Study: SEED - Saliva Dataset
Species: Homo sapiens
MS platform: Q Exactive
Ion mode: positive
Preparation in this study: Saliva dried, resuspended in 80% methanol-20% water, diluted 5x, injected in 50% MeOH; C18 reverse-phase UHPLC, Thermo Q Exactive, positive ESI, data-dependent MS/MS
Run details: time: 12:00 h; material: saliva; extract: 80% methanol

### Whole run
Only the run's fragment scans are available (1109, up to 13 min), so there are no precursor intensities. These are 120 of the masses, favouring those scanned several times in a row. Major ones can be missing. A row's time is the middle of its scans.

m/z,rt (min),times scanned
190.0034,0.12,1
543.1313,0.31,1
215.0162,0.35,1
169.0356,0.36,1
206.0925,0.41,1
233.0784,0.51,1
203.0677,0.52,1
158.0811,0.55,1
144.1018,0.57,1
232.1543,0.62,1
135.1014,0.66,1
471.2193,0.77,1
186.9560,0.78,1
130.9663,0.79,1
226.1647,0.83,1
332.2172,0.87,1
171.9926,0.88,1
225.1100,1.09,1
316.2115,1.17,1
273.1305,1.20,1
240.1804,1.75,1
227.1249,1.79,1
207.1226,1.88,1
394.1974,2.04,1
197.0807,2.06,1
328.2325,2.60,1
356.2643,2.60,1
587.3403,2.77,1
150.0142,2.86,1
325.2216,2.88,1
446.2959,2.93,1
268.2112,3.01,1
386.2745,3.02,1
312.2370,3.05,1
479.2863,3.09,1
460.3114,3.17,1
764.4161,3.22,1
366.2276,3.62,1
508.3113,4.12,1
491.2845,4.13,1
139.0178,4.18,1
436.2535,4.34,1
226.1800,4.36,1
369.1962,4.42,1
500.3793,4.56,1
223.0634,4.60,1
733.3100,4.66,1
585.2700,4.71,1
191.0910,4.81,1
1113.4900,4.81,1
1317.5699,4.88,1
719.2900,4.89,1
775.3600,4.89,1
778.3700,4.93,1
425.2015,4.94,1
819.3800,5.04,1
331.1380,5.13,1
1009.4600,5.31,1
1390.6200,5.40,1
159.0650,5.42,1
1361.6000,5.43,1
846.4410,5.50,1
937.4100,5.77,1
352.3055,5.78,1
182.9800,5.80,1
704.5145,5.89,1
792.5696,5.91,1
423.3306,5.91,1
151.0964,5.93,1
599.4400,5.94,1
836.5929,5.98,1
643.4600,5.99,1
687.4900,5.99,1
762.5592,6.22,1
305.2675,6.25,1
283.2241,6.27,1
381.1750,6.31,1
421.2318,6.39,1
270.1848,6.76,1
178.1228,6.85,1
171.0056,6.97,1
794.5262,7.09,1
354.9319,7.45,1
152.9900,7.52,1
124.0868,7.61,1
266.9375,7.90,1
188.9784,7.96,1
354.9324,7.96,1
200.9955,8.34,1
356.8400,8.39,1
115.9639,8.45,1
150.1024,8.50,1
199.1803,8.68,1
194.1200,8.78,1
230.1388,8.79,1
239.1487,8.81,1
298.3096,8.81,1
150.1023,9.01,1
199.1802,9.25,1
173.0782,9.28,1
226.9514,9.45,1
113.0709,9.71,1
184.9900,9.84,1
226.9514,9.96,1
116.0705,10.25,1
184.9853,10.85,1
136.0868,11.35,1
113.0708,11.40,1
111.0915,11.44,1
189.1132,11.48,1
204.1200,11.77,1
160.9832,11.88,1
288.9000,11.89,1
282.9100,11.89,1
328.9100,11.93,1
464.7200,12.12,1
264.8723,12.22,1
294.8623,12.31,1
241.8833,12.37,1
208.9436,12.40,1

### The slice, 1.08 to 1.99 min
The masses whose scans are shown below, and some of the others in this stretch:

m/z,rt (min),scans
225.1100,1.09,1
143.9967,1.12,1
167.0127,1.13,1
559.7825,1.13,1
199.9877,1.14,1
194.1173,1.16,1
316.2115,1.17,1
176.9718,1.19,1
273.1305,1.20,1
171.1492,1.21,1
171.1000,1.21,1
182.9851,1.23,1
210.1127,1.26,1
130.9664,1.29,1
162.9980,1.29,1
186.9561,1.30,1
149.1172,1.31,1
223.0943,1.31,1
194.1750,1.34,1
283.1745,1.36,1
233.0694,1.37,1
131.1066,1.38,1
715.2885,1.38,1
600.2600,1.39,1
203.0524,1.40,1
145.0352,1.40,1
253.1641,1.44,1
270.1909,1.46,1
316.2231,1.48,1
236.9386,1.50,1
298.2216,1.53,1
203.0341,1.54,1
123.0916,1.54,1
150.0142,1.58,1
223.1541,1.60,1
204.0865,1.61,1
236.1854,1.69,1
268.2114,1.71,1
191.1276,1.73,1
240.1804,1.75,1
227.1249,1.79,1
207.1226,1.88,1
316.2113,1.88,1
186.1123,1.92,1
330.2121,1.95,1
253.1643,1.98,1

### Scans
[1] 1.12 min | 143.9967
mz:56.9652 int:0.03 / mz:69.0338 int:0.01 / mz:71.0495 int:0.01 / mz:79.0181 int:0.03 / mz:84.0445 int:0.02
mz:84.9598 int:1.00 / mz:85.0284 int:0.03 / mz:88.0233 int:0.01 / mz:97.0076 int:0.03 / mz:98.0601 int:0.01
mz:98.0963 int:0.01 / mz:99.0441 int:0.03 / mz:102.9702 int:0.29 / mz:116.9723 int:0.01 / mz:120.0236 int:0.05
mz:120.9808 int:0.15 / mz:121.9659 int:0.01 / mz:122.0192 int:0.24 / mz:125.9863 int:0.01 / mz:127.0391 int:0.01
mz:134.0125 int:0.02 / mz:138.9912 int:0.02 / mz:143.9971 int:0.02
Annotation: Reads as inorganic or metal-containing ion.

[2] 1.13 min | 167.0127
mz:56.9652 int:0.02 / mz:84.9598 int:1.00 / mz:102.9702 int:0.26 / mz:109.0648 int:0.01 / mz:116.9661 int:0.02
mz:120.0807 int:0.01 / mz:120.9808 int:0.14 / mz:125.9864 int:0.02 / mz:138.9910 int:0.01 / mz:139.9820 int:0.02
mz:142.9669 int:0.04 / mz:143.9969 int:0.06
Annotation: Reads as inorganic or metal-containing ion.

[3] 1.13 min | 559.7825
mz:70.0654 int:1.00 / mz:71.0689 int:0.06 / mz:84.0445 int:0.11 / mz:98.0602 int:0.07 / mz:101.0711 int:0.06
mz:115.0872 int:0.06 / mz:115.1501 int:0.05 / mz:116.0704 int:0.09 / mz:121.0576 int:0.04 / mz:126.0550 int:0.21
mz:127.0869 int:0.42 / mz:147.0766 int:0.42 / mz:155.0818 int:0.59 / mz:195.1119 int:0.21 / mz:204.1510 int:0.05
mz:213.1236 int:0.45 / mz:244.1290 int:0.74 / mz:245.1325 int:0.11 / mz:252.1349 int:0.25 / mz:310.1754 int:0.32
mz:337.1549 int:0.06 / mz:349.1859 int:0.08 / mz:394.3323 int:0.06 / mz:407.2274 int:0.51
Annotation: Fragments with one fitting formula: 155.0818 C7H11N2O2+, 147.0766 C5H11N2O3+, 127.0869 C6H11N2O+, 126.0550 C6H8NO2+, 116.0704 C5H10NO2+, 115.0872 C5H11N2O+, 101.0711 C4H9N2O+, 98.0602 C5H8NO+, 84.0445 C4H6NO+, 70.0654 C4H8N+. Often a marker: 70.0654 (proline immonium); isomers are possible. Formula: undetermined. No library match.

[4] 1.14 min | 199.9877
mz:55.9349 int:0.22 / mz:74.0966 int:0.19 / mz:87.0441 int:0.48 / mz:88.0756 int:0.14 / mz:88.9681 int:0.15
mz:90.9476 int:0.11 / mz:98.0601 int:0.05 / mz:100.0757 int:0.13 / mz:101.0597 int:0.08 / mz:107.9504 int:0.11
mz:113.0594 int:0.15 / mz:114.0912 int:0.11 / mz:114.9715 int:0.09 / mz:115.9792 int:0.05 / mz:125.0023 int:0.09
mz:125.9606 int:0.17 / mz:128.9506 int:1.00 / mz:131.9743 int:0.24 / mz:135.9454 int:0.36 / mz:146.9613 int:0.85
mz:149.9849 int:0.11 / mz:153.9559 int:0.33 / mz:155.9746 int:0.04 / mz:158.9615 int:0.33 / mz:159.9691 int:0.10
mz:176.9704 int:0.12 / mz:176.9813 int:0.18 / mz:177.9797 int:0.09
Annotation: Reads as inorganic or metal-containing ion.

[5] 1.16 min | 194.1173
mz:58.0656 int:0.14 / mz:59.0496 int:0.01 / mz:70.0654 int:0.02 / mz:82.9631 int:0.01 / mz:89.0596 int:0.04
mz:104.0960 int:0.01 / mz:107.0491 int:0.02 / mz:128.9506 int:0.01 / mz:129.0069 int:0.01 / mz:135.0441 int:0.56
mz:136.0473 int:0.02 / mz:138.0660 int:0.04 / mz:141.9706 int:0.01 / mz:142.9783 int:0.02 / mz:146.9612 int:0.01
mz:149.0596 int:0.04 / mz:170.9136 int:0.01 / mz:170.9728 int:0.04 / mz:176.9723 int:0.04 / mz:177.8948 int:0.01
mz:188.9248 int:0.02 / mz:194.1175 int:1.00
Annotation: [M]+ of C11H16NO2; best candidate, uncertain: (4-carboxyphenyl)methyl-trimethylazanium, C[N+](C)(C)Cc1ccc(C(=O)O)cc1.
Peak formulas, by exact mass: 194.1175: C11H16NO2+ precursor | 149.0596: C9H9O2+ (C2H7N lost) | 135.0441: C8H7O2+ (C3H9N lost) | 58.0656: C3H8N+
Chance of each structure for C11H16NO2 [M]+: (4-carboxyphenyl)methyl-trimethylazanium, C[N+](C)(C)Cc1ccc(C(=O)O)cc1, p=0.55 | (3-carboxyphenyl)methyl-trimethylazanium, C[N+](C)(C)Cc1cccc(C(=O)O)c1, p=0.06 | other, p=0.39

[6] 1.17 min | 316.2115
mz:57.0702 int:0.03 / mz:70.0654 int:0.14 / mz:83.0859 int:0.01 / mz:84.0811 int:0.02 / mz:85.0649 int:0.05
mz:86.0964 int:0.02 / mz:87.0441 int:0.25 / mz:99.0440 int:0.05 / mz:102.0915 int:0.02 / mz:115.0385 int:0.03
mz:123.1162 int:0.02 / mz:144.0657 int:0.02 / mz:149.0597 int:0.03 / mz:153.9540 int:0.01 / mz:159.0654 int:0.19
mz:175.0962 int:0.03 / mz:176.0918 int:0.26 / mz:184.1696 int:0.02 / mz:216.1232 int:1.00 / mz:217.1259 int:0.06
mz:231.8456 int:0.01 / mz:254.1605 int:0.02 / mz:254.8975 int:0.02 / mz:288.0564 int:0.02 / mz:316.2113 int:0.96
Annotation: [M+H]+ of C16H29NO5; best candidate, uncertain: COC(=O)CCC(=O)OCCN1C(C)(C)CC(O)CC1(C)C.
Peak formulas, by exact mass: 316.2113: C16H30NO5+ precursor | 216.1232: C10H18NO4+ | 176.0918: C7H14NO4+ | 159.0654: C7H11O4+ | 99.0440: C5H7O2+ | 87.0441: C4H7O2+ | 85.0649: C5H9O+ | 70.0654: C4H8N+
Chance of each structure for C16H29NO5 [M+H]+: COC(=O)CCC(=O)OCCN1C(C)(C)CC(O)CC1(C)C, p=0.63 | C=C(CC(=O)OC)OOCCN1C(C)(C)CC(O)CC1(C)C, p=0.06 | COC(=O)CCC(=O)OCCN1C(C)(C)CCC(O)C1(C)C, p=0.03 | other, p=0.28

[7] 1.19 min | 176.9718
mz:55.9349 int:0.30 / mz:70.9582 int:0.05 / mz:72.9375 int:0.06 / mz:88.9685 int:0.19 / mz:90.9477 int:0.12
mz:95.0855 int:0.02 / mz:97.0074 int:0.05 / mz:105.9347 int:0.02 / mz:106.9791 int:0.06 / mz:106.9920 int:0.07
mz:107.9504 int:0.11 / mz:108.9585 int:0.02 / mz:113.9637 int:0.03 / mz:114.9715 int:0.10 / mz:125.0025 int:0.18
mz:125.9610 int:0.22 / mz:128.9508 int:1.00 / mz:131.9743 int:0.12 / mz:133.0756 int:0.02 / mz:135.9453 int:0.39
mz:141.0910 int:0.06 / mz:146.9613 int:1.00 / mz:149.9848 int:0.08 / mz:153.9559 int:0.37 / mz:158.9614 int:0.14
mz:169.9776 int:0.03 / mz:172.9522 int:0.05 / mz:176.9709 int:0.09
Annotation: Reads as inorganic or metal-containing ion.

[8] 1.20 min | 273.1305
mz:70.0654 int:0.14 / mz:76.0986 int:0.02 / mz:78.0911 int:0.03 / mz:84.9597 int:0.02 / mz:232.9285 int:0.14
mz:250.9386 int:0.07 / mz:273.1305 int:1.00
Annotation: Reads as inorganic or metal-containing ion. A better scan would help confirm this.

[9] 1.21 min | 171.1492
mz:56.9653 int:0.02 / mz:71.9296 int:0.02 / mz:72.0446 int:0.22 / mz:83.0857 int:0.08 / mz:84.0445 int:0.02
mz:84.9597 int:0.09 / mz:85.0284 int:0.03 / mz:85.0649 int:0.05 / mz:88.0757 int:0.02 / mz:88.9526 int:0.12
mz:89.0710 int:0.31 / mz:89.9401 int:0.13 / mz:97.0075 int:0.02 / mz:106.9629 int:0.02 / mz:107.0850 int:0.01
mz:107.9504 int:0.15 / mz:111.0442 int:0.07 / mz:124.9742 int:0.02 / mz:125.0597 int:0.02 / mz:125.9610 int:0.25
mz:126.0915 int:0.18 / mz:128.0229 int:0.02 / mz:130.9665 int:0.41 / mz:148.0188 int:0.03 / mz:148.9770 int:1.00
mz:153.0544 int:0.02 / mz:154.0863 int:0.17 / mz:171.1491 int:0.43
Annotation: Tentative composition C9H19N2O+. Some main peaks are unassigned, so the spectrum may be mixed.

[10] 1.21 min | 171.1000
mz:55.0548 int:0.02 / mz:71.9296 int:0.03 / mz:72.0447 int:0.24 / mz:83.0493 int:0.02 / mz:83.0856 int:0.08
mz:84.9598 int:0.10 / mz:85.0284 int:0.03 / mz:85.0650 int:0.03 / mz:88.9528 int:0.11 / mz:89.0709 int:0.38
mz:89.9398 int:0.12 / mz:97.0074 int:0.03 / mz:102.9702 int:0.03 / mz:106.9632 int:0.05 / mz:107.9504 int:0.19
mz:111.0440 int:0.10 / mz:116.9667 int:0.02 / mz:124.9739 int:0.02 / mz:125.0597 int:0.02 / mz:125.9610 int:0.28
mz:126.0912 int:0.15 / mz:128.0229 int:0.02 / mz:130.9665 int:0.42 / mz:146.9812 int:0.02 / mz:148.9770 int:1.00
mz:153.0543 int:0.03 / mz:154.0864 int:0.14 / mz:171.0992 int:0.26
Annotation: Fragments with one fitting formula: 126.0912 C7H12NO+, 111.0440 C6H7O2+, 83.0856 C6H11+. Formula: undetermined. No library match.

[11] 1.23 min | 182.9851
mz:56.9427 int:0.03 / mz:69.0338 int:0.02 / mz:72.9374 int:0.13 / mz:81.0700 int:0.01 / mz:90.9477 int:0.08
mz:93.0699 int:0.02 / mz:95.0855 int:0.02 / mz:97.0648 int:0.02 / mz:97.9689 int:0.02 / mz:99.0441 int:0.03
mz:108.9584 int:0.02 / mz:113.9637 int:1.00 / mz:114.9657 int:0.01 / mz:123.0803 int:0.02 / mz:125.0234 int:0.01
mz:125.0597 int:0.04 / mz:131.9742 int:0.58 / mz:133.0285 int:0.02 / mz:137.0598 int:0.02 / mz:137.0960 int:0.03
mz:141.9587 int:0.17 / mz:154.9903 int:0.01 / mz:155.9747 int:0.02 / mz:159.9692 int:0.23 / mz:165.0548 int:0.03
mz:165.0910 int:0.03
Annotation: Reads as inorganic or metal-containing ion.

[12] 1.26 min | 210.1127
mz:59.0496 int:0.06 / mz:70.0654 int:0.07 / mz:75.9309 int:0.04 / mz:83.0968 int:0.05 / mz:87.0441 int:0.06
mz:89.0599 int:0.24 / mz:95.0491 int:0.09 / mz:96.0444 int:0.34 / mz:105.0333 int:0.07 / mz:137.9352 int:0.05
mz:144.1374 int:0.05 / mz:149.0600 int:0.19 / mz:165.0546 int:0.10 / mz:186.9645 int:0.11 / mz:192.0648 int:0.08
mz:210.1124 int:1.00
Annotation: Ion C11H16NO3+, likely [M+H]+ of C11H15NO3; structure open.
Peak formulas, by exact mass: 210.1124: C11H16NO3+ precursor | 165.0546: C9H9O3+ (C2H7N lost) | 149.0600: C9H9O2+ (C2H7NO lost) | 105.0333: C7H5O+ | 96.0444: C5H6NO+ | 95.0491: C6H7O+ | 87.0441: C4H7O2+ | 70.0654: C4H8N+ | 59.0496: C3H7O+

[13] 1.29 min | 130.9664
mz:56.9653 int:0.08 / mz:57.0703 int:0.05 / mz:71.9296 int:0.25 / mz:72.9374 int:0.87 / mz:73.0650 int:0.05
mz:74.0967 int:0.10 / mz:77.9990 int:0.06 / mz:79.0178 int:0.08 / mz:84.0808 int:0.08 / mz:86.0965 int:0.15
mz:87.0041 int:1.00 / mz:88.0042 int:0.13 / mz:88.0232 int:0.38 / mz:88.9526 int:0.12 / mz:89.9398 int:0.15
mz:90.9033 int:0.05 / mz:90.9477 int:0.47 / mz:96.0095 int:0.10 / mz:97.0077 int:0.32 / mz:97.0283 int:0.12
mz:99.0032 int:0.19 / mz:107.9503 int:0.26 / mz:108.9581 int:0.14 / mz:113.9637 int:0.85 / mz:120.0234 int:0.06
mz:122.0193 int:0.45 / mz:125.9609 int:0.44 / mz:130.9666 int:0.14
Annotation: Likely iron adduct ion: FeC2H5NO2+.

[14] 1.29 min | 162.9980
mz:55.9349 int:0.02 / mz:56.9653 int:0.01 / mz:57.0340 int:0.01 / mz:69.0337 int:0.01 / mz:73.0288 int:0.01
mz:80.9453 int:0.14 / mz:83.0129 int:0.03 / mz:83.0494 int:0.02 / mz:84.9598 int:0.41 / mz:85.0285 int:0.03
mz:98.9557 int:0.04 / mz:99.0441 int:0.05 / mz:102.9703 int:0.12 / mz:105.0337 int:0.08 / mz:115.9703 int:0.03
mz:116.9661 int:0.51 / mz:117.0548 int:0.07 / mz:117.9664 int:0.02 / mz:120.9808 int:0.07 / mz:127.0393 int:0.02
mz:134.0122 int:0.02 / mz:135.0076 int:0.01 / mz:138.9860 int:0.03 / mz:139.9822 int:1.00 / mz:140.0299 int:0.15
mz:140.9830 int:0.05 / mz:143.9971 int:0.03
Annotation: Reads as inorganic or metal-containing ion. A better scan would help confirm this.

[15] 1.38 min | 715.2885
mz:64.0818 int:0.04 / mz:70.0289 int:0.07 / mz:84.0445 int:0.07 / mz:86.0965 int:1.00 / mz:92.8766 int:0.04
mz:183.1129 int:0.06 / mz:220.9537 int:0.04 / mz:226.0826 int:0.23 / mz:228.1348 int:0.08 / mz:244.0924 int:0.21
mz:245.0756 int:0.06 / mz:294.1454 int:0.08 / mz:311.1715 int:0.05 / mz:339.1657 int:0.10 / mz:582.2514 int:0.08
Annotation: Fragments with one fitting formula: 86.0965 C5H12N+, 84.0445 C4H6NO+, 70.0289 C3H4NO+. Often a marker: 86.0965 (leucine or isoleucine immonium); isomers are possible. Formula: undetermined. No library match.

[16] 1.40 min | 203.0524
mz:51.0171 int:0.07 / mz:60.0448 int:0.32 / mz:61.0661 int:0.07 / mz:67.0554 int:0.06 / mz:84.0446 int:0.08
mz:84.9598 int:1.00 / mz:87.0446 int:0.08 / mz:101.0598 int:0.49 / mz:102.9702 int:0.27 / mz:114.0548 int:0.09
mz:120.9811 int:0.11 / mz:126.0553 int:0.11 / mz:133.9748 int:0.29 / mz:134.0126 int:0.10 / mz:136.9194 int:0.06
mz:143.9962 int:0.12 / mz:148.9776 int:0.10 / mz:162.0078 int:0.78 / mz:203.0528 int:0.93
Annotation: Fragments with one fitting formula: 126.0553 C6H8NO2+, 101.0598 C5H9O2+, 87.0446 C4H7O2+, 84.0446 C4H6NO+, 60.0448 C2H6NO+. Formula: undetermined. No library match.

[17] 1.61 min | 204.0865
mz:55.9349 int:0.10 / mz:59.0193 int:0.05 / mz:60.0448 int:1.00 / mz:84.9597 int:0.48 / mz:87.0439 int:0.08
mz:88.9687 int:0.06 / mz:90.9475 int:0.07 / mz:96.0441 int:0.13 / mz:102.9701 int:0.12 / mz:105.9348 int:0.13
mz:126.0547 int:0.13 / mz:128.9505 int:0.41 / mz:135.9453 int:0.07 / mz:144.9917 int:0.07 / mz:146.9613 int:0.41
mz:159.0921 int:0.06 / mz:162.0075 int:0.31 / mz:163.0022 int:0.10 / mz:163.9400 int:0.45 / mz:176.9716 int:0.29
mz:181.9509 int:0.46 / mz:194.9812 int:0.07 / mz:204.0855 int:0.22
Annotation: Tentative composition C8H14NO5+. Another ion of the same compound would help confirm this. Some main peaks are unassigned, so the spectrum may be mixed.

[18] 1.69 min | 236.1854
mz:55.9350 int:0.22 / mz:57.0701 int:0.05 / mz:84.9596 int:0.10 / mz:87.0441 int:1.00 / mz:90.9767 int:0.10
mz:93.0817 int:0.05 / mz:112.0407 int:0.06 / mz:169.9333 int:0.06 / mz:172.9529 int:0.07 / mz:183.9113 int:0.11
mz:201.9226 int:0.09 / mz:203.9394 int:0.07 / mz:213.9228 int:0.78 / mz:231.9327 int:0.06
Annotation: Ion C11H26NO4+, likely [M+NH4]+ of C11H22O4; structure open. Some main peaks are unassigned, so the spectrum may be mixed.

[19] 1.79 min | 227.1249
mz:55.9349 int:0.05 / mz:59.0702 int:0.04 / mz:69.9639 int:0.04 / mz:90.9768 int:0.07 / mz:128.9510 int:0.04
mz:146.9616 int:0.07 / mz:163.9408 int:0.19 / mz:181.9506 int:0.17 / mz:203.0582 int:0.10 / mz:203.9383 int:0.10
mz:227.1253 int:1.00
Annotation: Tentative composition C10H20NaO4+. Another ion of the same compound would help confirm this.

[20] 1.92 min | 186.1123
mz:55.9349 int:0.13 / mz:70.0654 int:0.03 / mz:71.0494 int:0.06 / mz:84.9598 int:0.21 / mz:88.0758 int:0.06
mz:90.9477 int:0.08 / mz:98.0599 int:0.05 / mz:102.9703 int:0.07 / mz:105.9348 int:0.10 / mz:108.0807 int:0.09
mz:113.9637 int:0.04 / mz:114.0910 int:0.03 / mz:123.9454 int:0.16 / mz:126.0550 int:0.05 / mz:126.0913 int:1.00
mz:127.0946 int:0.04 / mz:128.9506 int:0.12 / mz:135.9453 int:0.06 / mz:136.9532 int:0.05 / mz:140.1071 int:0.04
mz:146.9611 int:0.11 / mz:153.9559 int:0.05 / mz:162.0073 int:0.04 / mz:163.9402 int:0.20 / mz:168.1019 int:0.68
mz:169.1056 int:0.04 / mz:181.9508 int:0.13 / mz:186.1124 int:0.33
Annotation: Ion C9H16NO3+, likely [M+H]+ of C9H15NO3; structure open.
Peak formulas, by exact mass: 186.1124: C9H16NO3+ precursor | 168.1019: C9H14NO2+ (H2O lost) | 140.1071: C8H14NO+ (CH2O2 lost) | 126.0913: C7H12NO+ (C2H4O2 lost) | 126.0550: C6H8NO2+ (C3H8O lost) | 108.0807: C7H10N+ (C2H6O3 lost) | 98.0599: C5H8NO+ (C4H8O2 lost) | 88.0758: C4H10NO+ (C5H6O2 lost) | 71.0494: C4H7O+
Chance of each structure for C9H15NO3 [M+H]+: Ecgonine, CN1C2CCC1C(C(=O)O)C(O)C2, p=0.26 | (6-hydroxy-8-azabicyclo[3.2.1]octan-2-yl) acetate, CC(=O)OC1CCC2NC1CC2O, p=0.13 | CC(=O)OC1CC2CC(O)C(C1)N2 (in silico), p=0.03 | other, p=0.58

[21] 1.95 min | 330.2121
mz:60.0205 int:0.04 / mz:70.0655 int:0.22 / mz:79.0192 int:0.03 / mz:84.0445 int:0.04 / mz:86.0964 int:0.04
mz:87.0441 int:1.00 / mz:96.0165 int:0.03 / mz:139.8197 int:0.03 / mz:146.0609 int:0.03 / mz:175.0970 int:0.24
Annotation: Tentative composition C13H32NO8+. Another ion of the same compound would help confirm this.
Peak formulas, by exact mass: 175.0970: C8H15O4+ | 87.0441: C4H7O2+ | 86.0964: C5H12N+ | 70.0655: C4H8N+

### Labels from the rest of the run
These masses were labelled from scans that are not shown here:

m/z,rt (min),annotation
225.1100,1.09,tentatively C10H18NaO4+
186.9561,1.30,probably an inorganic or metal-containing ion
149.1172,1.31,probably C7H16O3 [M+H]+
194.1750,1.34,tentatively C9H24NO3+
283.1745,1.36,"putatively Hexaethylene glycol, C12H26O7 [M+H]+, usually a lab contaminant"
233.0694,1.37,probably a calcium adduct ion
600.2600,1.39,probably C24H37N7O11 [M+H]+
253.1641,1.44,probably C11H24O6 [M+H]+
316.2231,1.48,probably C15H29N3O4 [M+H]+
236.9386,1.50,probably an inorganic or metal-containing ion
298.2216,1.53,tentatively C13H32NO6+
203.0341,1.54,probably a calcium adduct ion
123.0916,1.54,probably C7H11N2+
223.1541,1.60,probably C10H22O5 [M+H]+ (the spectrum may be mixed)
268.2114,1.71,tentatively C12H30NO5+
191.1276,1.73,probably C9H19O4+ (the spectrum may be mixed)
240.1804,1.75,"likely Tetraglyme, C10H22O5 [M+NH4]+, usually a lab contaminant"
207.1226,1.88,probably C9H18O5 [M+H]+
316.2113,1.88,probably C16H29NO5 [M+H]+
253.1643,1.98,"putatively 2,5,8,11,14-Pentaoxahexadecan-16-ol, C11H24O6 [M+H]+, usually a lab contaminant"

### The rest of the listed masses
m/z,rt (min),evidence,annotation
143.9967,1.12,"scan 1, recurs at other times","probably an inorganic or metal-containing ion (perhaps background, or a peak's tail)"
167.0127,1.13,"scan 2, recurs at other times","probably an inorganic or metal-containing ion (perhaps background, or a peak's tail)"
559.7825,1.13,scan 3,unknown
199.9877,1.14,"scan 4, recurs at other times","probably an inorganic or metal-containing ion (perhaps background, or a peak's tail)"
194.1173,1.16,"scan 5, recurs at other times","tentatively (4-carboxyphenyl)methyl-trimethylazanium, C11H16NO2 [M]+, usually a lab contaminant (perhaps background, or a peak's tail)"
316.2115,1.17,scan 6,"tentatively COC(=O)CCC(=O)OCCN1C(C)(C)CC(O)CC1(C)C, C16H29NO5 [M+H]+, usually a lab contaminant"
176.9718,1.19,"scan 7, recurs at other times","probably an inorganic or metal-containing ion (perhaps background, or a peak's tail)"
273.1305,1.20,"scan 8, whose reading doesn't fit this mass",unknown
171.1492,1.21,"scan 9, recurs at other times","tentatively C9H19N2O+ (the spectrum may be mixed) (perhaps background, or a peak's tail)"
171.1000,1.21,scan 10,unknown
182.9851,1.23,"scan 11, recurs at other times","probably an inorganic or metal-containing ion (perhaps background, or a peak's tail)"
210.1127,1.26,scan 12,probably C11H15NO3 [M+H]+
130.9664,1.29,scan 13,probably an iron adduct ion
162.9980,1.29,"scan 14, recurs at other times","probably an inorganic or metal-containing ion (perhaps background, or a peak's tail)"
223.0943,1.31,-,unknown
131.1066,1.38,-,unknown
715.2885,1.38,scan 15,unknown
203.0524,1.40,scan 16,unknown
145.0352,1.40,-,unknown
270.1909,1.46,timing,probably [M+NH4]+ of the molecule that gives 253.1641 (C11H24O6)
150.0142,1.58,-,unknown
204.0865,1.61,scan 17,tentatively C8H14NO5+ (the spectrum may be mixed)
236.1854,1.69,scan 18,probably C11H22O4 [M+NH4]+ (the spectrum may be mixed)
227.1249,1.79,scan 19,tentatively C10H20NaO4+
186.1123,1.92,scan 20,probably C9H15NO3 [M+H]+
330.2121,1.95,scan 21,tentatively C13H32NO8+

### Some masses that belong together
- At 1.44 min, 2 masses probably come from one molecule, C11H24O6: 253.1641 [M+H]+ and 270.1909 [M+NH4]+.